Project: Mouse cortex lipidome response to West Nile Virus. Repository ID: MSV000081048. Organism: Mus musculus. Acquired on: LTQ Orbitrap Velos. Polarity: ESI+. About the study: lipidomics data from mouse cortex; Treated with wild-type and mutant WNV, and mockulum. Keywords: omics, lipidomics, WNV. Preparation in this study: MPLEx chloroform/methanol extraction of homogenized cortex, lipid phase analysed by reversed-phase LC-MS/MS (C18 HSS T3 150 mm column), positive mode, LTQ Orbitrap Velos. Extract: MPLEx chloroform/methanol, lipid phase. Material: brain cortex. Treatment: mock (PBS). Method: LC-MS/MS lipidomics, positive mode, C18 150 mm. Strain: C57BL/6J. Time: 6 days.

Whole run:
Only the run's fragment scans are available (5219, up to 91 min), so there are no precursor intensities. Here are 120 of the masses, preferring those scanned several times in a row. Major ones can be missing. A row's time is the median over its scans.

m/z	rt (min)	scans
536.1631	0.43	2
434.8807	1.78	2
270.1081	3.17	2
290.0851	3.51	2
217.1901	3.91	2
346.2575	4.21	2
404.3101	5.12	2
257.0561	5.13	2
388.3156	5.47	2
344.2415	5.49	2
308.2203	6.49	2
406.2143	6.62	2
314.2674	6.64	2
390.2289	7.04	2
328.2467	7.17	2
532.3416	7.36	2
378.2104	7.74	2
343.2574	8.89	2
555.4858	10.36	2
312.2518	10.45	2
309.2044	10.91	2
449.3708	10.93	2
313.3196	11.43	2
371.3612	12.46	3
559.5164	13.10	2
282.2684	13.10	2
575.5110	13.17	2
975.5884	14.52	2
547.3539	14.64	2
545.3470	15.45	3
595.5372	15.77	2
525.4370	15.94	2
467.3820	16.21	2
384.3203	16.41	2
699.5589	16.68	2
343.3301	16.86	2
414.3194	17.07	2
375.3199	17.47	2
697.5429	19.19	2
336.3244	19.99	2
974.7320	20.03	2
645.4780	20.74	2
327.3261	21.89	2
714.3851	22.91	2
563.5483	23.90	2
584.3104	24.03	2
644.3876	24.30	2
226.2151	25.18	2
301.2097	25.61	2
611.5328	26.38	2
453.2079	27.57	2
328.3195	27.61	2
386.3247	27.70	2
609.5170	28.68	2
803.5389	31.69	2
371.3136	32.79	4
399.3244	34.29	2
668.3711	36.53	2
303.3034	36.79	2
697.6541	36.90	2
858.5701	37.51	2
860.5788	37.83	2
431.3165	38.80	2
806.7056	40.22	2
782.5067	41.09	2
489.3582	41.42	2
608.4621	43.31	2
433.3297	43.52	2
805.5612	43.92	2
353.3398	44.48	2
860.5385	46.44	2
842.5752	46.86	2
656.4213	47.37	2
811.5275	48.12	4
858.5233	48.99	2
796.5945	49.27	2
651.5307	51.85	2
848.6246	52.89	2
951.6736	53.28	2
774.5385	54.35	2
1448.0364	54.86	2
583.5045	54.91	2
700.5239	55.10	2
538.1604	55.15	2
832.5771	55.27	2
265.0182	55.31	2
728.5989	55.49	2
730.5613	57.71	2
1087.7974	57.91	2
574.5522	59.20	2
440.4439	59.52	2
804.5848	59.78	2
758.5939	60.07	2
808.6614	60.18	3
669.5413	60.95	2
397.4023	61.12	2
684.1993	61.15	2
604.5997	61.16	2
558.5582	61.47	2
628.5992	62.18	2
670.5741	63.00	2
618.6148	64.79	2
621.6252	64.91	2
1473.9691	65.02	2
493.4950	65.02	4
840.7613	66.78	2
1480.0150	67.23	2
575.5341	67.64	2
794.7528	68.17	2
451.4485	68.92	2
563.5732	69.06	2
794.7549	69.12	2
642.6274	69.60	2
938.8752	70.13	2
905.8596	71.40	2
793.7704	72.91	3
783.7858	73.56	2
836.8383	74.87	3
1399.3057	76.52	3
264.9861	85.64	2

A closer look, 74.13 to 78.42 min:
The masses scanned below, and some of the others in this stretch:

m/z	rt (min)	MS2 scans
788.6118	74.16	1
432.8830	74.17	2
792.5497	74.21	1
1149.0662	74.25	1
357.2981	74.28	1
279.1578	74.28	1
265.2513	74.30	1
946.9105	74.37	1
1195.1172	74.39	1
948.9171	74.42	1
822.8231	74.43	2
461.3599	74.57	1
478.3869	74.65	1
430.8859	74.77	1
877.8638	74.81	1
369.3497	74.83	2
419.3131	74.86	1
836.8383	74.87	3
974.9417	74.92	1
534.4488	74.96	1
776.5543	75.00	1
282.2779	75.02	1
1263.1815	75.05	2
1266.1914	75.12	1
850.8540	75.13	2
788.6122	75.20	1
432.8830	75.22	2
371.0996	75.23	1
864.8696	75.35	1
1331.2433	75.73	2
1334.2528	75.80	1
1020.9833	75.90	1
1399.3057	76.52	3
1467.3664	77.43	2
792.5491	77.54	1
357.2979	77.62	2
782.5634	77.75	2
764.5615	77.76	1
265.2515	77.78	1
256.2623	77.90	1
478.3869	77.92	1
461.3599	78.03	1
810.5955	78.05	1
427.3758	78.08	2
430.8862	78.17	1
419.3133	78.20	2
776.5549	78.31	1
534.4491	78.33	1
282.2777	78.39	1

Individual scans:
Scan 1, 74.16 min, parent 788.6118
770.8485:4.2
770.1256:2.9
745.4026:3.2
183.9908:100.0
Tentative composition C44H87NO8P+. A better scan would help confirm this.
Peak assignments: 183.9908 C7H5O4P+•

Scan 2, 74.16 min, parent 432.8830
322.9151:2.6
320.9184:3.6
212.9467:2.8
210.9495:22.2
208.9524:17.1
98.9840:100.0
Likely inorganic or metal-containing ion.

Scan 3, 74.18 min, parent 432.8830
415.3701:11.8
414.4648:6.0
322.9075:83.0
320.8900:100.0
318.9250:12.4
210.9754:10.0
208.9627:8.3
Likely inorganic or metal-containing ion. A better scan would help confirm this.

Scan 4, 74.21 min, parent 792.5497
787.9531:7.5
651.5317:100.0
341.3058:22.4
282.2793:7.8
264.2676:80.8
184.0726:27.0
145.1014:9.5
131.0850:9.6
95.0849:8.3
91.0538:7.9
Ion formula C45H79NO8P+; adduct and structure open. Class: Glycerophospholipids.
Peak assignments: 91.0538 C7H7+; 95.0849 C7H11+; 131.0850 C10H11+; 145.1014 C11H13+; 184.0726 C5H15NO4P+; 264.2676 C18H34N+; 282.2793 C18H36NO+; 341.3058 C24H39N+•

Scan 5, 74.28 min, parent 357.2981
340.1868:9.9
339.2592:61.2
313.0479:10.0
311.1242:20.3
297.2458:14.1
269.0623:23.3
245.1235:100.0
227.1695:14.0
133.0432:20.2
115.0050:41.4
Tentative composition C21H41O4+. A better scan would help confirm this. Some main peaks are unassigned, so the spectrum may be mixed.

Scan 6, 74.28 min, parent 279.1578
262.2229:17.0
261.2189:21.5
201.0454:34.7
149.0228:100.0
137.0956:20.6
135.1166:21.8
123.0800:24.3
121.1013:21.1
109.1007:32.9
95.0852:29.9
C16H23O4+; most likely C16H22O4 as [M+H]+. No structure assigned. Class: Benzene and substituted derivatives.
Peak assignments: 95.0852 C7H11+; 109.1007 C8H13+; 121.1013 C9H13+; 123.0800 C8H11O+; 135.1166 C10H15+; 137.0956 C9H13O+; 149.0228 C8H5O3+

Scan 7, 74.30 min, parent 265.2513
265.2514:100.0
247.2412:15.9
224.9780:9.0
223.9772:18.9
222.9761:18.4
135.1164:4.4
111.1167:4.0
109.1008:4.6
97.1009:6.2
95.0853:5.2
Ion formula C18H33O+; adduct and structure open. Class: Fatty Acyls.
Peak assignments: 95.0853 C7H11+; 97.1009 C7H13+; 109.1008 C8H13+; 111.1167 C8H15+; 135.1164 C10H15+; 247.2412 C18H31+ (loss of H2O); 265.2514 C18H33O+ precursor

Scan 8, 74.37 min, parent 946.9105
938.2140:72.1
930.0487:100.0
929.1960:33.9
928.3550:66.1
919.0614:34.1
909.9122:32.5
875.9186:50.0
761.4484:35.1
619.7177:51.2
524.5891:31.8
Tentative composition C61H120NO5+. A better scan would help confirm this.

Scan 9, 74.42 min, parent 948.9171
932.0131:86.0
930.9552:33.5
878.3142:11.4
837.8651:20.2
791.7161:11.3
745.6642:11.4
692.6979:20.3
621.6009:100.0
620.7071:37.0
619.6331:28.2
Tentative composition C61H120NO5+. What was isolated is the M+2 isotope of that ion.

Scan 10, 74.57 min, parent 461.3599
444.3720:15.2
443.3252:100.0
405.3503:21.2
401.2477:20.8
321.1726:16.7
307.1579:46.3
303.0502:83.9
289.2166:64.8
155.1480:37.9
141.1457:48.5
Tentative composition C29H49O4+. Some main peaks are unassigned, so the spectrum may be mixed.

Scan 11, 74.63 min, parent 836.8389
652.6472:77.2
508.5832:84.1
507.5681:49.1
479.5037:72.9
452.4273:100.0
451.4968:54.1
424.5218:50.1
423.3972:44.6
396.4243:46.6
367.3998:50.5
Tentative composition C54H110NO4+. A better scan would help confirm this.

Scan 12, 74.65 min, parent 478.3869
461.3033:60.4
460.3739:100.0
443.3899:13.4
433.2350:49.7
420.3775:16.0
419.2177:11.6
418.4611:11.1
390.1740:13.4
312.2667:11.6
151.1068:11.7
Tentative composition C29H52NO4+.

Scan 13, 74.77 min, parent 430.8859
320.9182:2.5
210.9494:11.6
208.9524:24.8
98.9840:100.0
Likely inorganic or metal-containing ion.

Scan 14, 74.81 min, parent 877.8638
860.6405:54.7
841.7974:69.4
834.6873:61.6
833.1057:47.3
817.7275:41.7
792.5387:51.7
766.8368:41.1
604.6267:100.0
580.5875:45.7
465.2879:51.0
Tentative composition C56H113N2O4+. This ion alone may not settle the call.

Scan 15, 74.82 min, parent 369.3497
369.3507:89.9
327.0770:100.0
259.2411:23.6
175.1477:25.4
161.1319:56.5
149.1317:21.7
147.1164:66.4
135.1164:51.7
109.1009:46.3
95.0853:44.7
Ion formula C27H45+; adduct and structure open. Class: Steroids and steroid derivatives.
Peak assignments: 95.0853 C7H11+; 109.1009 C8H13+; 135.1164 C10H15+; 147.1164 C11H15+; 149.1317 C11H17+; 161.1319 C12H17+; 175.1477 C13H19+; 259.2411 C19H31+; 369.3507 C27H45+ precursor

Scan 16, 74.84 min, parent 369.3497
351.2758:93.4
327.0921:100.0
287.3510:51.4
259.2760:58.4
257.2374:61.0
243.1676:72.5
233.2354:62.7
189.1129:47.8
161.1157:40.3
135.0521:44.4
Ion formula C27H45+; adduct and structure open. A better scan would help confirm this. Some main peaks are unassigned, so the spectrum may be mixed.

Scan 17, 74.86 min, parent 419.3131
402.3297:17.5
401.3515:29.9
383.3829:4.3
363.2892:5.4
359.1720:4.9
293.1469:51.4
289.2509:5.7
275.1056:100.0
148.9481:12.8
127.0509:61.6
Tentative composition C26H43O4+. Some main peaks are unassigned, so the spectrum may be mixed.

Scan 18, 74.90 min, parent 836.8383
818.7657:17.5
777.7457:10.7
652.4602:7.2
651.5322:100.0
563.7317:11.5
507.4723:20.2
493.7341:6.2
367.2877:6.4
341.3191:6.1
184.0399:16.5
Tentative composition C54H110NO4+. A better scan would help confirm this.

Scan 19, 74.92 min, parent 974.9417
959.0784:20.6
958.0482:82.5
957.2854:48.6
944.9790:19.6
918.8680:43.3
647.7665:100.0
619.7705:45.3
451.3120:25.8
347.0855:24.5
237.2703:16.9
Tentative composition C63H124NO5+. A better scan would help confirm this.

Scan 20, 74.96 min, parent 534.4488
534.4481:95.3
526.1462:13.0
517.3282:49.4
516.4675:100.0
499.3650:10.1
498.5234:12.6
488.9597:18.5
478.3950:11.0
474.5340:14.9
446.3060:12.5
Tentative composition C33H60NO4+. A better scan would help confirm this. Some main peaks are unassigned, so the spectrum may be mixed.

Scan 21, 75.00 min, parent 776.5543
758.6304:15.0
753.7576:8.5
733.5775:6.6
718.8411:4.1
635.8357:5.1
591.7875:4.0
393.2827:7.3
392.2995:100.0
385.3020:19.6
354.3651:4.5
Tentative composition C45H79NO7P+. A better scan would help confirm this.

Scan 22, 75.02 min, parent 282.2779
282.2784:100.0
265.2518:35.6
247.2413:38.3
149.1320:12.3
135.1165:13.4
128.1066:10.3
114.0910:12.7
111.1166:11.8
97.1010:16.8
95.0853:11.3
A weak lead: FA 18:1 amide, C18H35NO, [M+H]+.
Peak assignments: 95.0853 C7H11+; 97.1010 C7H13+; 111.1166 C8H15+; 114.0910 C6H12NO+; 128.1066 C7H14NO+; 135.1165 C10H15+; 149.1320 C11H17+; 247.2413 C18H31+ (loss of H2O + NH3); 265.2518 C18H33O+ (loss of NH3); 282.2784 C18H36NO+ precursor

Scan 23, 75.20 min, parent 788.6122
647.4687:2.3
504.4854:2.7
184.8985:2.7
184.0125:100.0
Tentative composition C44H87NO8P+. Class: Glycerophospholipids.

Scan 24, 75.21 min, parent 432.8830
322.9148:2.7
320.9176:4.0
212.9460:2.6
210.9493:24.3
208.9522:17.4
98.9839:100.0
Likely inorganic or metal-containing ion.

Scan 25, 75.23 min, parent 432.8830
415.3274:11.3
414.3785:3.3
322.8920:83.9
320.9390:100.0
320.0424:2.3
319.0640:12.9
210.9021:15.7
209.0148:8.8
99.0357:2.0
Likely inorganic or metal-containing ion. A better scan would help confirm this.

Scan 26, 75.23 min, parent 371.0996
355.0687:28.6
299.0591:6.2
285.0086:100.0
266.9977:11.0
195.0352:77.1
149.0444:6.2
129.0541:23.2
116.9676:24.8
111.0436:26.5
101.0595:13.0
Likely siloxane background ion.

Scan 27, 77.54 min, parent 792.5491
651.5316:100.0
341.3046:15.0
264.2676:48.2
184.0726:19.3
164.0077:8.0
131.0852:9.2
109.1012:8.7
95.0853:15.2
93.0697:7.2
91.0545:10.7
Ion formula C45H79NO8P+; adduct and structure open. Class: Glycerophospholipids.
Peak assignments: 91.0545 C7H7+; 93.0697 C7H9+; 95.0853 C7H11+; 109.1012 C8H13+; 131.0852 C10H11+; 184.0726 C5H15NO4P+; 264.2676 C18H34N+; 341.3046 C21H41O3+

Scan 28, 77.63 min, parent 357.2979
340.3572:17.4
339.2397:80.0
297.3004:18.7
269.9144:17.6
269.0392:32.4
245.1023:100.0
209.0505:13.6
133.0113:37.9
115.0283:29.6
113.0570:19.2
Ion formula C21H41O4+; adduct and structure open. A better scan would help confirm this. Some main peaks are unassigned, so the spectrum may be mixed.

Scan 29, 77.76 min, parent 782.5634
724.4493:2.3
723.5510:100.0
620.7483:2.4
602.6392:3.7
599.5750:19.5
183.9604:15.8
A weak lead: PC 34:1, C42H82NO8P, [M+Na]+. A better scan would help confirm this.

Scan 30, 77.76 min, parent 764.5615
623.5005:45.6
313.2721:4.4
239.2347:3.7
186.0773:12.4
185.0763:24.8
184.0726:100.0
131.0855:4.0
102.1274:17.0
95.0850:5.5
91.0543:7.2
Low-mass fragments fit 102.1274 C6H16N+, 95.0850 C7H11+, 91.0543 C7H7+. Formula: undetermined. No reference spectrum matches.

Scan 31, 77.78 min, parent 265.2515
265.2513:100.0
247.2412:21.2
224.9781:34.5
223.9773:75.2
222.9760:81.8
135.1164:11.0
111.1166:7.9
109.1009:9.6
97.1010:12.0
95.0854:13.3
Ion formula C18H33O+; adduct and structure open.

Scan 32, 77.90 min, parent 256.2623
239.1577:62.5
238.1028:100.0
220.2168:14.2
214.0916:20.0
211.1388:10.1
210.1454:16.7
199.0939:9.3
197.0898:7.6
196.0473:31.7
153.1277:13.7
Tentative composition C16H34NO+. Some main peaks are unassigned, so the spectrum may be mixed.

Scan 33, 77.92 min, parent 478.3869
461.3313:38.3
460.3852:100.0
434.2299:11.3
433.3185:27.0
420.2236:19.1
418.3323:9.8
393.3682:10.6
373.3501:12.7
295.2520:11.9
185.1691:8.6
Tentative composition C29H52NO4+.

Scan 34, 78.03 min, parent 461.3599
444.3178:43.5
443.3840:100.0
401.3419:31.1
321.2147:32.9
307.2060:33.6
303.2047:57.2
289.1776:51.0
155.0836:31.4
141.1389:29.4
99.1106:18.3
Tentative composition C29H49O4+. A better scan would help confirm this. Some main peaks are unassigned, so the spectrum may be mixed.

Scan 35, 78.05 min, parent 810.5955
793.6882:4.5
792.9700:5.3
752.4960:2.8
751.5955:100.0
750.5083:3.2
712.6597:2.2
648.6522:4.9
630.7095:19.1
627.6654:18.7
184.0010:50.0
Probably PC 38:4, C46H84NO8P, as [M+H]+.
Peak assignments: 184.0010 C3H7NO6P+; 751.5955 C45H84O6P+ (loss of CHNO2)

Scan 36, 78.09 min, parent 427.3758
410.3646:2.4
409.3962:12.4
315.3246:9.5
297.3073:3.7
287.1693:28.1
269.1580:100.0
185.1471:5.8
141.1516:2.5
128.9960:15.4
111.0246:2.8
Ion formula C26H51O4+; adduct and structure open. A better scan would help confirm this. Some main peaks are unassigned, so the spectrum may be mixed.

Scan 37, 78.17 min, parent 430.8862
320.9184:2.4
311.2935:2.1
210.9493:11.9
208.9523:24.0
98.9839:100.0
Likely inorganic or metal-containing ion.

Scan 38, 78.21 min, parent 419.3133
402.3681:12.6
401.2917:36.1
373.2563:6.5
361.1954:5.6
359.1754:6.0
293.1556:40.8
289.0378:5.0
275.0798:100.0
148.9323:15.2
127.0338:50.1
Ion formula C26H43O4+; adduct and structure open. A better scan would help confirm this. Some main peaks are unassigned, so the spectrum may be mixed.

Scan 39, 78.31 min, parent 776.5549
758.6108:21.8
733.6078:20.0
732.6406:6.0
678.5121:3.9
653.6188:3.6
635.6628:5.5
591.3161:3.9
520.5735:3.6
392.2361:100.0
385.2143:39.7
Tentative composition C45H79NO7P+.
Peak assignments: 392.2361 C29H30N+

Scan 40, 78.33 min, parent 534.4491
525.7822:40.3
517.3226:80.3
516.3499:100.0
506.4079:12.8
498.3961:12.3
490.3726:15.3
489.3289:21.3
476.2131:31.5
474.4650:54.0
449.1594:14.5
Tentative composition C33H60NO4+. Some main peaks are unassigned, so the spectrum may be mixed.

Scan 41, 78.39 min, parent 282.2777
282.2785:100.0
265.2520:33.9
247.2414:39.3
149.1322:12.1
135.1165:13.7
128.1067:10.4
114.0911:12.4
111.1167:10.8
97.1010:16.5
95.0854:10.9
A weak lead: FA 18:1 amide, C18H35NO, [M+H]+.
Peak assignments: 95.0854 C7H11+; 97.1010 C7H13+; 111.1167 C8H15+; 114.0911 C6H12NO+; 128.1067 C7H14NO+; 135.1165 C10H15+; 149.1322 C11H17+; 247.2414 C18H31+ (loss of H2O + NH3); 265.2520 C18H33O+ (loss of NH3); 282.2785 C18H36NO+ precursor

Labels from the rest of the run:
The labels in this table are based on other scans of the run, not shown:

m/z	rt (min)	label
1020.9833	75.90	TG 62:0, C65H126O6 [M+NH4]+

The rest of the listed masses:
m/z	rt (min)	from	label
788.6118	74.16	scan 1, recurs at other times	tentatively C44H87NO8P+ (perhaps background, or a peak's tail)
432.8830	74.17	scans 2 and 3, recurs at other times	probably an inorganic or metal-containing ion (perhaps background, or a peak's tail)
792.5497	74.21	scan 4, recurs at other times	C45H79NO8P+ (perhaps background, or a peak's tail)
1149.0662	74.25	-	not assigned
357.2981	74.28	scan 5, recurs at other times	tentatively C21H41O4+ (the spectrum may be mixed) (perhaps background, or a peak's tail)
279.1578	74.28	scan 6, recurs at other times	probably C16H22O4 [M+H]+ (perhaps background, or a peak's tail)
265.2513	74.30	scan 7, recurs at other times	C18H33O+ (perhaps background, or a peak's tail)
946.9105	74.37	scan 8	tentatively C61H120NO5+
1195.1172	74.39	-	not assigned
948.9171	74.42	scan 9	perhaps an isotope peak of C61H120NO5+
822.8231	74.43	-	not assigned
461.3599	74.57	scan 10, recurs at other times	tentatively C29H49O4+ (the spectrum may be mixed) (perhaps background, or a peak's tail)
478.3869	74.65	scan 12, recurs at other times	tentatively C29H52NO4+ (perhaps background, or a peak's tail)
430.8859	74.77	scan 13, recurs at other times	probably an inorganic or metal-containing ion (perhaps background, or a peak's tail)
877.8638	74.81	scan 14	tentatively C56H113N2O4+
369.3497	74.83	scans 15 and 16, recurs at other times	C27H45+ (perhaps background, or a peak's tail)
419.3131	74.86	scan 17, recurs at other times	tentatively C26H43O4+ (the spectrum may be mixed) (perhaps background, or a peak's tail)
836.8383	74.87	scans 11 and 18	tentatively C54H110NO4+
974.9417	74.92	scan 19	tentatively C63H124NO5+
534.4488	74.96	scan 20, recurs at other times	tentatively C33H60NO4+ (the spectrum may be mixed) (perhaps background, or a peak's tail)
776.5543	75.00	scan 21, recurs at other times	tentatively C45H79NO7P+ (perhaps background, or a peak's tail)
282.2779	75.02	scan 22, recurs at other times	tentatively FA 18:1 amide, C18H35NO [M+H]+, usually a lab contaminant (perhaps background, or a peak's tail)
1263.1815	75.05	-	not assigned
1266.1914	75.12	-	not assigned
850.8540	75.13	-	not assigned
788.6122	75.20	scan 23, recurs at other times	tentatively C44H87NO8P+ (perhaps background, or a peak's tail)
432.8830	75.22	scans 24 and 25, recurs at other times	probably an inorganic or metal-containing ion (perhaps background, or a peak's tail)
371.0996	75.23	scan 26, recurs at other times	probably a siloxane background ion (perhaps background, or a peak's tail)
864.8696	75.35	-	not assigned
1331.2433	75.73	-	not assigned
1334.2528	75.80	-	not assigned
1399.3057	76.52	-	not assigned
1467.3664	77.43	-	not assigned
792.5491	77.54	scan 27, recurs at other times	C45H79NO8P+ (perhaps background, or a peak's tail)
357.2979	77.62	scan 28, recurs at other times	probably C21H41O4+ (the spectrum may be mixed) (perhaps background, or a peak's tail)
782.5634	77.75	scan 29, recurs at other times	tentatively PC 34:1, C42H82NO8P [M+Na]+ (perhaps background, or a peak's tail)
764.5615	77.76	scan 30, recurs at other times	not assigned (perhaps background, or a peak's tail)
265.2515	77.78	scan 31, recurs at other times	probably C18H33O+ (perhaps background, or a peak's tail)
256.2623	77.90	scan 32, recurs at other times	tentatively C16H34NO+ (the spectrum may be mixed) (perhaps background, or a peak's tail)
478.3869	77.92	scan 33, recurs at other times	tentatively C29H52NO4+ (perhaps background, or a peak's tail)
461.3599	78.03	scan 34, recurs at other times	tentatively C29H49O4+ (the spectrum may be mixed) (perhaps background, or a peak's tail)
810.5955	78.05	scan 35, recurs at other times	likely PC 38:4, C46H84NO8P [M+H]+ (perhaps background, or a peak's tail)
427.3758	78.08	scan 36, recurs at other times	probably C26H51O4+ (the spectrum may be mixed) (perhaps background, or a peak's tail)
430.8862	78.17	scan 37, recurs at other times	probably an inorganic or metal-containing ion (perhaps background, or a peak's tail)
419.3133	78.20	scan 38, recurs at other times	probably C26H43O4+ (the spectrum may be mixed) (perhaps background, or a peak's tail)
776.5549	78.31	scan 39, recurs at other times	tentatively C45H79NO7P+ (perhaps background, or a peak's tail)
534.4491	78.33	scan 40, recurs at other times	tentatively C33H60NO4+ (the spectrum may be mixed) (perhaps background, or a peak's tail)
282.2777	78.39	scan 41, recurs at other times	tentatively FA 18:1 amide, C18H35NO [M+H]+, usually a lab contaminant (perhaps background, or a peak's tail)